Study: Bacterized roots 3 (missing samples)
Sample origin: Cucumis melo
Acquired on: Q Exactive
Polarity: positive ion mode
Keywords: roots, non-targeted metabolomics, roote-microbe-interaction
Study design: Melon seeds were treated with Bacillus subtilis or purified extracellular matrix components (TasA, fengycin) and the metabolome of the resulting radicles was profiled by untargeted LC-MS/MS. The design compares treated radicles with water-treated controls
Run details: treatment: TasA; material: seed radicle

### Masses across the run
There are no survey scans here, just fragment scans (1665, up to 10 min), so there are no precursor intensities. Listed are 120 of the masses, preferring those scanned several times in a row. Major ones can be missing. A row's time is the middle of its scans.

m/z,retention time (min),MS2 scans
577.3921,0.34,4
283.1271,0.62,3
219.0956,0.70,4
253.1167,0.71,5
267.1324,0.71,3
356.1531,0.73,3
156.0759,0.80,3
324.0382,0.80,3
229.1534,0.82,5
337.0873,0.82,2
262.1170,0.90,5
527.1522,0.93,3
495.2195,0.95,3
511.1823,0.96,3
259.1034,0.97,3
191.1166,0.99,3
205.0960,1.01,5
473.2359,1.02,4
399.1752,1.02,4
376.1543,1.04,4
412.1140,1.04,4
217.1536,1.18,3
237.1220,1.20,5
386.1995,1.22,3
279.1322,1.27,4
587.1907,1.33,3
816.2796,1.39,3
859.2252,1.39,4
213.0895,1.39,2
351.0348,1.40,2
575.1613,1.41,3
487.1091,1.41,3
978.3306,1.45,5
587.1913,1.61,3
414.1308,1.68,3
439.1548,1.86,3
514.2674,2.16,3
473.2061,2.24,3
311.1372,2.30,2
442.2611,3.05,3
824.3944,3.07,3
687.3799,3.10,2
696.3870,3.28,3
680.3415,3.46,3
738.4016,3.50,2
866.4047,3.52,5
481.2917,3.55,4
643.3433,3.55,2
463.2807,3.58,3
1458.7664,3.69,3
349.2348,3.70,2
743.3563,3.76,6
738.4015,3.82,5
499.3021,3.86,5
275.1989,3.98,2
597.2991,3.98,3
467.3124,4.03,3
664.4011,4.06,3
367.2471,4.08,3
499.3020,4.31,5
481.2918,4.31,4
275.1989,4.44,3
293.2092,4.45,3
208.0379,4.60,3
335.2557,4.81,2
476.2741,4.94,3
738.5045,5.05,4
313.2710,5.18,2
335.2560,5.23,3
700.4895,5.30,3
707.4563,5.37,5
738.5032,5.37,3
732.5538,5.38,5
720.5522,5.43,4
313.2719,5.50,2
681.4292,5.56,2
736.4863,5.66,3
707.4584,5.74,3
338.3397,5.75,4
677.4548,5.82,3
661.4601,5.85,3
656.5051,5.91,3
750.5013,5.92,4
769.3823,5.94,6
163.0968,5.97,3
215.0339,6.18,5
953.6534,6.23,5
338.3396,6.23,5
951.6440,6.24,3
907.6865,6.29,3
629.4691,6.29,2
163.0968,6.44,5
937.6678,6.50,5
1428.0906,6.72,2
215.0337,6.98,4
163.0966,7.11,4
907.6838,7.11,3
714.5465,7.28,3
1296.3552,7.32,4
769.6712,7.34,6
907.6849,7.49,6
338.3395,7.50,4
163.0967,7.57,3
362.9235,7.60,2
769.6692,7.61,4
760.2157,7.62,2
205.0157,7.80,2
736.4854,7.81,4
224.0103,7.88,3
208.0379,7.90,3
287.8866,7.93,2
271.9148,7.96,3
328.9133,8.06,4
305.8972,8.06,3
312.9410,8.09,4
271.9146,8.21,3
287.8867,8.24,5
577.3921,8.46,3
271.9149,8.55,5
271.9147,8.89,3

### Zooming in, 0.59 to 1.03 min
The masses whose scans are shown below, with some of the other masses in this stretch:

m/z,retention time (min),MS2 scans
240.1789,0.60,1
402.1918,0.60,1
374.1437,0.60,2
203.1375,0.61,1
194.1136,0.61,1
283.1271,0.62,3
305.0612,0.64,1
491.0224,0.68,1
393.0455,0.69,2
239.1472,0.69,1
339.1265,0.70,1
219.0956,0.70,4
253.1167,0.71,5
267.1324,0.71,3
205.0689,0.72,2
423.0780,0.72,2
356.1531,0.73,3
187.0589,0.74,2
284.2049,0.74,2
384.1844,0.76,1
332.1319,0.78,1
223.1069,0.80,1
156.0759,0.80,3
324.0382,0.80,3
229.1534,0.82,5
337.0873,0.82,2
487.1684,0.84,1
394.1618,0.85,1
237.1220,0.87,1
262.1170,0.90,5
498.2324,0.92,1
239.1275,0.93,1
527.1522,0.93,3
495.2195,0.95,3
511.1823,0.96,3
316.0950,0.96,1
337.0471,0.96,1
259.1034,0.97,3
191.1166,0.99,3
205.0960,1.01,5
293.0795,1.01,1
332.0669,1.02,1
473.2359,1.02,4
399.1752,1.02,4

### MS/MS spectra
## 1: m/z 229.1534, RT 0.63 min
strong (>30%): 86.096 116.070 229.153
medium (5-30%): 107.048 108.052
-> C11H21N2O3+; most likely C11H20N2O3 as [M+H]+. No structure assigned. Class: Carboxylic acids and derivatives.
Assigned peaks: m/z 229.153 C11H21N2O3+ (precursor) | m/z 116.070 C5H10NO2+ | m/z 107.048 C7H7O+ | m/z 86.096 C5H12N+

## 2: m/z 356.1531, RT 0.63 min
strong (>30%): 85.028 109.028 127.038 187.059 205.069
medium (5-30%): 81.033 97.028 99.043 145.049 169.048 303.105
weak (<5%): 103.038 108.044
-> C13H26NO10+; most likely C13H22O10 as [M+NH4]+. No structure assigned.
Assigned peaks: m/z 303.105 C13H19O8+ (2 H2O + NH3 lost) | m/z 205.069 C8H13O6+ | m/z 187.059 C8H11O5+ | m/z 169.048 C8H9O4+ | m/z 145.049 C6H9O4+ | m/z 127.038 C6H7O3+ | m/z 109.028 C6H5O2+ | m/z 103.038 C4H7O3+ | m/z 99.043 C5H7O2+ | m/z 97.028 C5H5O2+ | m/z 85.028 C4H5O2+ | m/z 81.033 C5H5O+

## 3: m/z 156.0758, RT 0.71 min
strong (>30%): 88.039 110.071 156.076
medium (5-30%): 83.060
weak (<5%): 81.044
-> Composition C6H10N3O2+; not identified further. Class: Carboxylic acids and derivatives.
Assigned peaks: m/z 156.076 C6H10N3O2+ (precursor) | m/z 110.071 C5H8N3+ (CH2O2 lost) | m/z 88.039 C3H6NO2+ (C3H4N2 lost) | m/z 83.060 C4H7N2+ (C2H3NO2 lost) | m/z 81.044 C4H5N2+ (C2H5NO2 lost)

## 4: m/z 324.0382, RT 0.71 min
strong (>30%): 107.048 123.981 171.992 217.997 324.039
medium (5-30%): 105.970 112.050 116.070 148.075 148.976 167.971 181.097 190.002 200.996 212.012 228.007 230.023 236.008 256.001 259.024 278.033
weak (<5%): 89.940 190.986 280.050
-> Reads as iron adduct ion (FeC12H16N2O5+).

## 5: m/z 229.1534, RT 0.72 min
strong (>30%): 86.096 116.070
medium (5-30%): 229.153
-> C11H21N2O3+; most likely C11H20N2O3 as [M+H]+. No structure assigned. Class: Carboxylic acids and derivatives.
Assigned peaks: m/z 229.153 C11H21N2O3+ (precursor) | m/z 116.070 C5H10NO2+ | m/z 86.096 C5H12N+

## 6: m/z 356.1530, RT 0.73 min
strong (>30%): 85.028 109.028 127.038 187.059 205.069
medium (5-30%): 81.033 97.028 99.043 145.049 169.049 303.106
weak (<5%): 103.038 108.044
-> C13H26NO10+; most likely C13H22O10 as [M+NH4]+. No structure assigned.
Assigned peaks: m/z 303.106 C13H19O8+ (2 H2O + NH3 lost) | m/z 205.069 C8H13O6+ | m/z 187.059 C8H11O5+ | m/z 169.049 C8H9O4+ | m/z 145.049 C6H9O4+ | m/z 127.038 C6H7O3+ | m/z 109.028 C6H5O2+ | m/z 103.038 C4H7O3+ | m/z 99.043 C5H7O2+ | m/z 97.028 C5H5O2+ | m/z 85.028 C4H5O2+ | m/z 81.033 C5H5O+

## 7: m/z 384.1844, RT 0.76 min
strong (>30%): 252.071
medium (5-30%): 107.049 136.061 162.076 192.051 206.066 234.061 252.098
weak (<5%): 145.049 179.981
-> Best ion formula, uncertain: C15H30NO10+. This ion alone may not settle the call.

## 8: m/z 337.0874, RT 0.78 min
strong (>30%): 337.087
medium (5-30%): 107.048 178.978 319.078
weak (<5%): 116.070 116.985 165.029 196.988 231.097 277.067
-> Best ion formula, uncertain: C14H18NaO8+. This ion alone may not settle the call.
Assigned peaks: m/z 337.087 C14H18NaO8+ (precursor) | m/z 319.078 C14H16NaO7+ (H2O lost) | m/z 277.067 C12H14NaO6+ (C2H4O2 lost) | m/z 231.097 C12H16NaO3+ | m/z 107.048 C7H7O+

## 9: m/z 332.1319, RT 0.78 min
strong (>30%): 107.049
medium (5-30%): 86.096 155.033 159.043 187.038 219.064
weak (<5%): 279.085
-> Best ion formula, uncertain: C14H22NO8+.
Assigned peaks: m/z 279.085 C14H15O6+ (2 H2O + NH3 lost) | m/z 219.064 C12H11O4+ | m/z 187.038 C11H7O3+ | m/z 159.043 C10H7O2+ | m/z 155.033 C7H7O4+ | m/z 107.049 C7H7O+

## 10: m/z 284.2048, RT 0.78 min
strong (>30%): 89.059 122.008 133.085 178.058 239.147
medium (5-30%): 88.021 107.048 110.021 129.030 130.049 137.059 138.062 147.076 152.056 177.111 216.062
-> C12H30NO6+; most likely C12H26O6 as [M+NH4]+. No structure assigned. Class: Organooxygen compounds. This scan alone may not settle the call.
Structure candidates for C12H26O6 [M+NH4]+, most likely first: 0.49 3,6,9,12,15-Pentaoxaheptadecan-1-ol, CCOCCOCCOCCOCCOCCO | 0.51 other
Assigned peaks: m/z 239.147 C10H23O6+ (C2H7N lost) | m/z 137.059 C8H9O2+ | m/z 133.085 C6H13O3+ | m/z 107.048 C7H7O+ | m/z 89.059 C4H9O2+

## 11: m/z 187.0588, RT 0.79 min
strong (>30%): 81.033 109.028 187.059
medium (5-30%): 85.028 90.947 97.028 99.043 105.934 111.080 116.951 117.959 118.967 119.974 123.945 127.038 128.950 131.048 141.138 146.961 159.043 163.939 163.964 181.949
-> Composition C8H11O5+; not identified further. This ion alone may not settle the call.
Assigned peaks: m/z 187.059 C8H11O5+ (precursor) | m/z 127.038 C6H7O3+ (C2H4O2 lost) | m/z 109.028 C6H5O2+ (C2H6O3 lost) | m/z 99.043 C5H7O2+ (C3H4O3 lost) | m/z 97.028 C5H5O2+ (C3H6O3 lost) | m/z 85.028 C4H5O2+ | m/z 81.033 C5H5O+

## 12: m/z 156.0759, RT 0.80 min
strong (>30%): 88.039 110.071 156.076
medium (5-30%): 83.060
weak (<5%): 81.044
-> Composition C6H10N3O2+; not identified further. Class: Carboxylic acids and derivatives.
Assigned peaks: m/z 156.076 C6H10N3O2+ (precursor) | m/z 110.071 C5H8N3+ (CH2O2 lost) | m/z 88.039 C3H6NO2+ (C3H4N2 lost) | m/z 83.060 C4H7N2+ (C2H3NO2 lost) | m/z 81.044 C4H5N2+ (C2H5NO2 lost)

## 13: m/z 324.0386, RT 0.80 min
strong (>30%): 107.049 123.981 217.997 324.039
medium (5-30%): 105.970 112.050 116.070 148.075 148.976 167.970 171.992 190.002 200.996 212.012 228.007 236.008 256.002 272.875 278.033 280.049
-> Reads as iron adduct ion (FeC12H16N2O5+).

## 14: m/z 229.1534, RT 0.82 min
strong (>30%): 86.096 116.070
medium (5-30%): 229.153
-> C11H21N2O3+; most likely C11H20N2O3 as [M+H]+. No structure assigned. Class: Carboxylic acids and derivatives.
Assigned peaks: m/z 229.153 C11H21N2O3+ (precursor) | m/z 116.070 C5H10NO2+ | m/z 86.096 C5H12N+

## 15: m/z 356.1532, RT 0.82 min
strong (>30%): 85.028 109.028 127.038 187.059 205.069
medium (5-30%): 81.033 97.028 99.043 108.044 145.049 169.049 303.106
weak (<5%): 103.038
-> C13H26NO10+; most likely C13H22O10 as [M+NH4]+. No structure assigned.
Assigned peaks: m/z 303.106 C13H19O8+ (2 H2O + NH3 lost) | m/z 205.069 C8H13O6+ | m/z 187.059 C8H11O5+ | m/z 169.049 C8H9O4+ | m/z 145.049 C6H9O4+ | m/z 127.038 C6H7O3+ | m/z 109.028 C6H5O2+ | m/z 103.038 C4H7O3+ | m/z 99.043 C5H7O2+ | m/z 97.028 C5H5O2+ | m/z 85.028 C4H5O2+ | m/z 81.033 C5H5O+

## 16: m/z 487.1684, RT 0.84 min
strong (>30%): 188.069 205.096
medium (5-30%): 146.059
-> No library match. Formula candidates: C24H27N2O9+ 0.62. If C24H27N2O9+: assigned ions: 205.096 C11H13N2O2+, 188.069 C11H10NO2+, 146.059 C9H8NO+.

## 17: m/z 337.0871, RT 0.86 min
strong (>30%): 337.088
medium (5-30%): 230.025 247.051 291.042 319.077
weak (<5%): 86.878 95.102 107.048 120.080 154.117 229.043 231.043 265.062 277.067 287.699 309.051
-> Best ion formula, uncertain: C14H18NaO8+. This ion alone may not settle the call.

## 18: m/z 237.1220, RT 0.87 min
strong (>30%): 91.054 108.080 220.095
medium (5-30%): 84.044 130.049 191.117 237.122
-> Composition C12H17N2O3+; not identified further. Class: Carboxylic acids and derivatives.
Assigned peaks: m/z 237.122 C12H17N2O3+ (precursor) | m/z 220.095 C12H14NO3+ (NH3 lost) | m/z 191.117 C11H15N2O+ (CH2O2 lost) | m/z 130.049 C5H8NO3+ | m/z 108.080 C7H10N+ | m/z 91.054 C7H7+ | m/z 84.044 C4H6NO+

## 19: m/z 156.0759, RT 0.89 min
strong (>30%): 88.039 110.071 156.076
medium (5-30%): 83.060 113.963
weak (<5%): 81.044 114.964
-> Composition C6H10N3O2+; not identified further. Class: Carboxylic acids and derivatives.
Assigned peaks: m/z 156.076 C6H10N3O2+ (precursor) | m/z 110.071 C5H8N3+ (CH2O2 lost) | m/z 88.039 C3H6NO2+ (C3H4N2 lost) | m/z 83.060 C4H7N2+ (C2H3NO2 lost) | m/z 81.044 C4H5N2+ (C2H5NO2 lost)

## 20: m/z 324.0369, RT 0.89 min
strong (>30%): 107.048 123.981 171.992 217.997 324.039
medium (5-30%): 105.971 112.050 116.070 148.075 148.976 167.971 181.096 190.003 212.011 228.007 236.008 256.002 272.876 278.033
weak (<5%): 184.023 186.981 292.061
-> Reads as iron adduct ion (FeC12H16N2O5+).

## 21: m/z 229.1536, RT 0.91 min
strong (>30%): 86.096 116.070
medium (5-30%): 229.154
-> C11H21N2O3+; most likely C11H20N2O3 as [M+H]+. No structure assigned. Class: Carboxylic acids and derivatives.
Structure candidates for C11H20N2O3 [M+H]+, most likely first: 0.29 H-Ile-Pro-OH, CCC(C)C(N)C(=O)N1CCCC1C(=O)O | 0.17 Leucylproline, CC(C)CC(N)C(=O)N1CCCC1C(=O)O | 0.54 other
Assigned peaks: m/z 229.154 C11H21N2O3+ (precursor) | m/z 116.070 C5H10NO2+ | m/z 86.096 C5H12N+

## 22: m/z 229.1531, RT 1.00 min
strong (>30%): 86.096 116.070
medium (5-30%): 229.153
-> Tentatively H-Ile-Pro-OH, CCC(C)C(N)C(=O)N1CCCC1C(=O)O or a related isomer (C11H20N2O3, [M+H]+). Class: Carboxylic acids and derivatives.
Structure candidates for C11H20N2O3 [M+H]+, most likely first: 0.43 H-Ile-Pro-OH, CCC(C)C(N)C(=O)N1CCCC1C(=O)O | 0.25 Leucylproline, CC(C)CC(N)C(=O)N1CCCC1C(=O)O | 0.32 other
Assigned peaks: m/z 229.153 C11H21N2O3+ (precursor) | m/z 116.070 C5H10NO2+ | m/z 86.096 C5H12N+

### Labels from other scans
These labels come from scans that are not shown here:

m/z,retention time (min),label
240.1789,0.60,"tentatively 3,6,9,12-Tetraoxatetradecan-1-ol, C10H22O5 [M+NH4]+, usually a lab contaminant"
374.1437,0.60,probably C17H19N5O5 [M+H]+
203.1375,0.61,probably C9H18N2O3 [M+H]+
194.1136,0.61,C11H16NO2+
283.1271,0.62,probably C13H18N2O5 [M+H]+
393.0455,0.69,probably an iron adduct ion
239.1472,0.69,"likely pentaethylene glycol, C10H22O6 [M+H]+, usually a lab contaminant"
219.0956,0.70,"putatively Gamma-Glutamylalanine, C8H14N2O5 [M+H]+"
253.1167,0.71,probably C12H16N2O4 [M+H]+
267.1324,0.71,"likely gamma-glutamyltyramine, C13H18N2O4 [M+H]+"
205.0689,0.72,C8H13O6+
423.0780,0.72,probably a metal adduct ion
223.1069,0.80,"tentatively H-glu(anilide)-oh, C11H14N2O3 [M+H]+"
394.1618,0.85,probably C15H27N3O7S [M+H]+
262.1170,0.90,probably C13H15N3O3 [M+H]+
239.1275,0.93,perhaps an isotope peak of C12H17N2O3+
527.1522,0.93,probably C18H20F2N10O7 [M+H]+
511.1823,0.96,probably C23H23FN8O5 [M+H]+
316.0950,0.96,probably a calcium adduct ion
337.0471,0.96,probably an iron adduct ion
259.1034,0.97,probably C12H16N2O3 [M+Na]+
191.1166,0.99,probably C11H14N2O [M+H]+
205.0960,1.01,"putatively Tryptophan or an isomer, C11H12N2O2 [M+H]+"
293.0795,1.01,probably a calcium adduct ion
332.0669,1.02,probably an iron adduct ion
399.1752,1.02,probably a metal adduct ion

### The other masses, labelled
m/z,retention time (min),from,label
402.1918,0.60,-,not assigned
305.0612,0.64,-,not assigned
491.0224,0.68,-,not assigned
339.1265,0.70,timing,probably [M+H]+ of the molecule that gives 356.1531 (C13H22O10)
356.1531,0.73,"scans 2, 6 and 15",probably C13H22O10 [M+NH4]+
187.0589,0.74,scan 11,probably C8H11O5+
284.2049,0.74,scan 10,probably C12H26O6 [M+NH4]+
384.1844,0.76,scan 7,tentatively C15H30NO10+
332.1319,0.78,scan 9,tentatively C14H22NO8+
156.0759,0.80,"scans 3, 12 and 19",C6H10N3O2+
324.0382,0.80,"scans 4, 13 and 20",probably an iron adduct ion
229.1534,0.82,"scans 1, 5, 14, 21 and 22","tentatively H-Ile-Pro-OH or an isomer, C11H20N2O3 [M+H]+"
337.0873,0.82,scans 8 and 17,tentatively C14H18NaO8+
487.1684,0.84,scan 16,not assigned
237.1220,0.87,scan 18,C12H17N2O3+
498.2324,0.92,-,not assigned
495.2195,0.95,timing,probably [2M+Na]+ of the molecule that gives 259.1034 (C12H16N2O3)
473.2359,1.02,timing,probably [2M+H]+ of the molecule that gives 259.1034 (C12H16N2O3)

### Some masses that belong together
- At 0.73 min, 2 masses probably come from one molecule, C13H22O10: 356.1531 [M+NH4]+ and 339.1265 [M+H]+.
- At 0.97 min, 3 masses probably come from one molecule, C12H16N2O3: 259.1034 [M+Na]+, 473.2359 [2M+H]+ and 495.2195 [2M+Na]+.